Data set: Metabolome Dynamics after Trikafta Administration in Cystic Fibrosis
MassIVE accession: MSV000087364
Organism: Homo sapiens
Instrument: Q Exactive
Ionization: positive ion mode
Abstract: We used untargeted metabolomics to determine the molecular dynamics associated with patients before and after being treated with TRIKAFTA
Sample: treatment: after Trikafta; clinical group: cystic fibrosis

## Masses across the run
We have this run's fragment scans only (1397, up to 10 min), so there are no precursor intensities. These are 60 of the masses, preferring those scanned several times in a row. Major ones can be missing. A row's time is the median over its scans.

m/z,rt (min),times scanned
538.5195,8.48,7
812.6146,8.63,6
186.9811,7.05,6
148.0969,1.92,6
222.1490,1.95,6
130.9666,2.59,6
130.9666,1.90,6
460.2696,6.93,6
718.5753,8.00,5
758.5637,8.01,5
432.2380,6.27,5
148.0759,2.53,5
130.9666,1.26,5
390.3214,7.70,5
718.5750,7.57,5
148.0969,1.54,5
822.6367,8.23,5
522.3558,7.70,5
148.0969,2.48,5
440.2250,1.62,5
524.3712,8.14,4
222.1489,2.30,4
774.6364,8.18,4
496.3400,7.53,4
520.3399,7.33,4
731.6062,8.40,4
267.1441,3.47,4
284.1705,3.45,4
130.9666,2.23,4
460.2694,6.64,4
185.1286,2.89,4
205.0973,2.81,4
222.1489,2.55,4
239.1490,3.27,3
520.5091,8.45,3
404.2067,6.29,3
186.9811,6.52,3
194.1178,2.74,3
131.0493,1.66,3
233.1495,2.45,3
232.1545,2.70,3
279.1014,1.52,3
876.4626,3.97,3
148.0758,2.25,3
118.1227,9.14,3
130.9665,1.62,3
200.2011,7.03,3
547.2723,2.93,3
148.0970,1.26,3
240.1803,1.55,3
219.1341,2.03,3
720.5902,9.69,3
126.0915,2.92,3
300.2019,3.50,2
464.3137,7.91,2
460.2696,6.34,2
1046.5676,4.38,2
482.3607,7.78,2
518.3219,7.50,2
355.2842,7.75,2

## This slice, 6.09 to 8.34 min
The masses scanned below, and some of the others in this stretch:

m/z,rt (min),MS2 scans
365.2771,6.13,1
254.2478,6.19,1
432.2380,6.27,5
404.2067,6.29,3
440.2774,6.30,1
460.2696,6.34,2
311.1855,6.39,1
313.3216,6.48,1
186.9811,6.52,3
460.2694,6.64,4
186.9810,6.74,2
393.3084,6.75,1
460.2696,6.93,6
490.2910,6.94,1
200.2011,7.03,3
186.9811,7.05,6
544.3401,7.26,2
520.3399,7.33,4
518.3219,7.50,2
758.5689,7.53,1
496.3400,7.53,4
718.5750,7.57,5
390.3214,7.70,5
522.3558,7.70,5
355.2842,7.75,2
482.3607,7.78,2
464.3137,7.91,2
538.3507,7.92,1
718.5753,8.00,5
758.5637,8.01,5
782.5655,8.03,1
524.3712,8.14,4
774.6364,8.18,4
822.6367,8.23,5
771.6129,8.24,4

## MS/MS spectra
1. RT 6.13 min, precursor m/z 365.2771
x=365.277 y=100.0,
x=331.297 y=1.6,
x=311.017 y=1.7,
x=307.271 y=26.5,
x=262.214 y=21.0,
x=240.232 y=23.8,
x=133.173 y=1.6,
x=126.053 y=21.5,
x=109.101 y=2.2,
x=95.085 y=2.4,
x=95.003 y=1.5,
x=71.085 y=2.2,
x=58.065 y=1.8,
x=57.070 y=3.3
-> [M+Na]+ of C19H38N2O3: Lauramidopropyl betaine, CCCCCCCCCCCC(=O)NCCC[N+](C)(C)CC(=O)[O-], or an isomer much like it. Likely class: Carboxylic acids and derivatives.
Annotated peaks: 57.070: C4H9+; 58.065: C3H8N+; 71.085: C5H11+; 95.085: C7H11+; 109.101: C8H13+; 126.053: C4H9NNaO2+; 240.232: C15H30NO+; 262.214: C15H29NNaO+; 307.271: C17H36N2NaO+ loss of C2H2O2; 365.277: precursor

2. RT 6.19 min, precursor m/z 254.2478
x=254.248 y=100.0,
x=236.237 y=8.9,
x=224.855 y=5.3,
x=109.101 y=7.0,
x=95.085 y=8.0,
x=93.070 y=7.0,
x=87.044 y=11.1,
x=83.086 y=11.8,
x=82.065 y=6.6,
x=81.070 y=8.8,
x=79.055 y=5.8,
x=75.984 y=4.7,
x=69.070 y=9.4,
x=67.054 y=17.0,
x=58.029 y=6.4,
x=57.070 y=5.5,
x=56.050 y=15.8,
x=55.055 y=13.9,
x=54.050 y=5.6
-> Composition C16H32NO+; not identified further.
Annotated peaks: 55.055: C4H7+; 56.050: C3H6N+; 57.070: C4H9+; 58.029: C2H4NO+; 67.054: C5H7+; 69.070: C5H9+; 79.055: C6H7+; 81.070: C6H9+; 82.065: C5H8N+; 83.086: C6H11+; 93.070: C7H9+; 95.085: C7H11+; 109.101: C8H13+; 236.237: C16H30N+ loss of H2O; 254.248: precursor

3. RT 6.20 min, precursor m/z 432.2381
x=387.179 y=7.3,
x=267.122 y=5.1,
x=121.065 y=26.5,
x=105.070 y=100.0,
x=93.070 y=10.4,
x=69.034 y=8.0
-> Tentative composition C24H34NO6+.
Annotated peaks: 69.034: C4H5O+; 93.070: C7H9+; 105.070: C8H9+; 121.065: C8H9O+; 267.122: C14H19O5+; 387.179: C22H27O6+ loss of C2H7N

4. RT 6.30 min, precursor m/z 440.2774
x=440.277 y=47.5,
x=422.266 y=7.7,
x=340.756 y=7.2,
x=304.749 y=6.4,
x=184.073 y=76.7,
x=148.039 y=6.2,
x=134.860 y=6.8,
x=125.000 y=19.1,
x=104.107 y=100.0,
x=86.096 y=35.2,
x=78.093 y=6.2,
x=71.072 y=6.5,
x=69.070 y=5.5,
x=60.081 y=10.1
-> Fragments are those of a lysophosphatidylcholine. Mass fits LPC 12:0, C20H42NO7P, as [M+H]+. The spectrum gives chain length, not branching or attachment site.
Annotated peaks: 60.081: C3H10N+; 69.070: C5H9+; 86.096: C5H12N+; 104.107: C5H14NO+; 125.000: C2H6O4P+; 148.039: C8H6NO2+; 184.073: C5H15NO4P+; 422.266: C20H41NO6P+ loss of H2O; 440.277: precursor

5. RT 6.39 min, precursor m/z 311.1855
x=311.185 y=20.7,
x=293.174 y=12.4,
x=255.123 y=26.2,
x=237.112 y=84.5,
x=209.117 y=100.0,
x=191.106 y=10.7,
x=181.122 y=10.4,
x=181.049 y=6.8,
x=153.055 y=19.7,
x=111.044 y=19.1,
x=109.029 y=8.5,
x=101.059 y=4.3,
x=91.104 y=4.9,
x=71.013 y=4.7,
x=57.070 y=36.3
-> Composition C17H27O5+; not identified further.
Annotated peaks: 57.070: C4H9+; 71.013: C3H3O2+; 101.059: C5H9O2+; 109.029: C6H5O2+; 111.044: C6H7O2+; 153.055: C8H9O3+; 181.049: C9H9O4+; 181.122: C11H17O2+; 191.106: C12H15O2+; 209.117: C12H17O3+; 237.112: C13H17O4+ loss of C4H10O; 255.123: C13H19O5+ loss of C4H8; 293.174: C17H25O4+ loss of H2O; 311.185: precursor

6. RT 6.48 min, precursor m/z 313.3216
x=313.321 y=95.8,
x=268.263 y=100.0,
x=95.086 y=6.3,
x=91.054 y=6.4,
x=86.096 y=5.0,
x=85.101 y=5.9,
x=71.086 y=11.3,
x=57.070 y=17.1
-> Ion C19H41N2O+, likely [M+H]+ of C19H40N2O; structure open.
Possible structures for C19H40N2O [M+H]+ (probability): N-[3-(dimethylamino)propyl]tetradecanamide, CCCCCCCCCCCCCC(=O)NCCCN(C)C (0.13); none of these (0.87)
Annotated peaks: 57.070: C4H9+; 71.086: C5H11+; 85.101: C6H13+; 86.096: C5H12N+; 91.054: C7H7+; 95.086: C7H11+; 268.263: C17H34NO+ loss of C2H7N; 313.321: precursor

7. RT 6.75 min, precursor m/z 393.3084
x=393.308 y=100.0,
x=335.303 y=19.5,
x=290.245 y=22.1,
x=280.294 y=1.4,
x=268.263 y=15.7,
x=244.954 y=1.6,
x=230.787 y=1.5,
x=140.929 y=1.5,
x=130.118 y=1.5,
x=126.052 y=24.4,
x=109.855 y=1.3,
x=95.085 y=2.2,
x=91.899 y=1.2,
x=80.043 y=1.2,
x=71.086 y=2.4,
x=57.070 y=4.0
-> [M+Na]+ of C21H42N2O3; probably Myristamidopropyl betaine, CCCCCCCCCCCCCC(=O)NCCC[N+](C)(C)CC(=O)[O-] or a near isomer. Likely class: Carboxylic acids and derivatives.
Annotated peaks: 57.070: C4H9+; 71.086: C5H11+; 95.085: C7H11+; 126.052: C4H9NNaO2+; 268.263: C17H34NO+; 290.245: C17H33NNaO+; 335.303: C19H40N2NaO+ loss of C2H2O2; 393.308: precursor

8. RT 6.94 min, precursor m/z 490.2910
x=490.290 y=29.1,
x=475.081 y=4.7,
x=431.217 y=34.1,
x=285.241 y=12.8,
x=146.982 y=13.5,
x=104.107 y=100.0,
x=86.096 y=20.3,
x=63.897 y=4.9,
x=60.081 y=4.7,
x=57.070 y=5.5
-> C22H46NO7P, seen as [M+Na]+: LPC 14:0. Branching and the place of the chain on the backbone are not determined. Compound class: lysophosphatidylcholine.
Annotated peaks: 86.096: C5H12N+; 104.107: C5H14NO+; 146.982: C2H5NaO4P+; 285.241: C17H33O3+; 431.217: C19H37NaO7P+ loss of C3H9N; 490.290: precursor

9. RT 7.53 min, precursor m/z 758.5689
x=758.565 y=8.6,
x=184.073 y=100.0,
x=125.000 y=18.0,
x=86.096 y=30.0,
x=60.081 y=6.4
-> PC 34:2, C42H80NO8P, [M+H]+; phosphatidylcholine by its class-specific fragments. Only the total of carbons and double bonds is known.
Annotated peaks: 60.081: C3H10N+; 86.096: C5H12N+; 125.000: C2H6O4P+; 184.073: C5H15NO4P+; 758.565: precursor

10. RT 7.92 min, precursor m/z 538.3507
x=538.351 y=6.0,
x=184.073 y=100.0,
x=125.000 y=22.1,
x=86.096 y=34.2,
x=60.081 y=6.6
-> Ion C26H53NO8P+, likely [M+H]+ of C26H52NO8P; structure open. Likely class: Glycerophospholipids.
Annotated peaks: 60.081: C3H10N+; 86.096: C5H12N+; 125.000: C2H6O4P+; 184.073: C5H15NO4P+; 538.351: precursor

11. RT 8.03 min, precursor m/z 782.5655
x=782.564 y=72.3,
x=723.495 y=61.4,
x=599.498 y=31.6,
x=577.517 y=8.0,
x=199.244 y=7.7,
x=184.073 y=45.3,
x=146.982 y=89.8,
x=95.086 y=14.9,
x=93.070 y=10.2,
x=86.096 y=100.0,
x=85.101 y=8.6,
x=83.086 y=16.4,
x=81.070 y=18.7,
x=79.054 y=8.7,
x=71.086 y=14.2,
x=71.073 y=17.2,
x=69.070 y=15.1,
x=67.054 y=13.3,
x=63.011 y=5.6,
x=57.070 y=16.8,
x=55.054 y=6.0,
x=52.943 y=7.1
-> Tentative composition C42H82NNaO8P+. Likely class: Glycerophospholipids.
Annotated peaks: 55.054: C4H7+; 57.070: C4H9+; 67.054: C5H7+; 69.070: C5H9+; 71.086: C5H11+; 79.054: C6H7+; 81.070: C6H9+; 83.086: C6H11+; 85.101: C6H13+; 86.096: C5H12N+; 93.070: C7H9+; 95.086: C7H11+; 146.982: C2H5NaO4P+; 723.495: C39H73NaO8P+ loss of C3H9N; 782.564: precursor

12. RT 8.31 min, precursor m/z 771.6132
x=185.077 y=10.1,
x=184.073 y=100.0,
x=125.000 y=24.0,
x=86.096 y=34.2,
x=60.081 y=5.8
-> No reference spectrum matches. No confident formula. Low-mass fragments fit 86.096 C5H12N+, 60.081 C3H10N+.

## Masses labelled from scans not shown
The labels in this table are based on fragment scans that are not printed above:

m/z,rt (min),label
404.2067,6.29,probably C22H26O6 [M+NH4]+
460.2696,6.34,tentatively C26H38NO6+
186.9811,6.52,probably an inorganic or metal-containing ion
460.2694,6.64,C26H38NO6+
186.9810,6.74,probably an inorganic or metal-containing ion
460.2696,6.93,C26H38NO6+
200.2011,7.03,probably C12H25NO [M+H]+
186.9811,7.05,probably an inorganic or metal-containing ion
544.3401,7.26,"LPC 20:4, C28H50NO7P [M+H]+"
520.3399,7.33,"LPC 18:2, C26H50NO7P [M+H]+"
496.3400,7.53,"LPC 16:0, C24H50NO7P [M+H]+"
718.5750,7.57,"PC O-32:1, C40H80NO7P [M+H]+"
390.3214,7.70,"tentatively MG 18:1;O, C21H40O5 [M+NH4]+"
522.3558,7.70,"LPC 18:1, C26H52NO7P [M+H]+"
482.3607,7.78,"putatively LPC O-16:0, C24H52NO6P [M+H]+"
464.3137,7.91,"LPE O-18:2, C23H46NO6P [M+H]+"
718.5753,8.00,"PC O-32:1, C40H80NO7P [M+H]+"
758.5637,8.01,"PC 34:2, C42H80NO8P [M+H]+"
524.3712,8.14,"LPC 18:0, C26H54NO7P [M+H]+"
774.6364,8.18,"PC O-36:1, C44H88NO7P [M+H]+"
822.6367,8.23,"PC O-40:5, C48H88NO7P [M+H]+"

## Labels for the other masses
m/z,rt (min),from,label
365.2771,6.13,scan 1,"Lauramidopropyl betaine or an isomer, C19H38N2O3 [M+Na]+, usually a lab contaminant"
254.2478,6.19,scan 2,C16H32NO+
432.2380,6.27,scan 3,tentatively C24H34NO6+
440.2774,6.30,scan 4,"LPC 12:0, C20H42NO7P [M+H]+"
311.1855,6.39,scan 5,C17H27O5+
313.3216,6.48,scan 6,probably C19H40N2O [M+H]+
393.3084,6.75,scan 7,"likely Myristamidopropyl betaine or an isomer, C21H42N2O3 [M+Na]+, usually a lab contaminant"
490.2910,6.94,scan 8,"putatively LPC 14:0, C22H46NO7P [M+Na]+"
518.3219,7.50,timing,probably [M+Na]+ of the molecule that gives 496.3400 (LPC 16:0)
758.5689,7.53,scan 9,"PC 34:2, C42H80NO8P [M+H]+"
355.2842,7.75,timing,probably [M+H-H2O]+ of the molecule that gives 390.3214 (tentatively MG 18:1;O)
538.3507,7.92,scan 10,probably C26H52NO8P [M+H]+
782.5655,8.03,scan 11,tentatively C42H82NNaO8P+
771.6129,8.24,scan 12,not assigned

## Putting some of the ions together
- At 7.53 min, 2 masses probably come from one molecule, LPC 16:0 (C24H50NO7P): 496.3400 [M+H]+ and 518.3219 [M+Na]+.
- At 7.70 min, 2 masses probably come from one molecule, tentatively MG 18:1;O (C21H40O5): 390.3214 [M+NH4]+ and 355.2842 [M+H-H2O]+.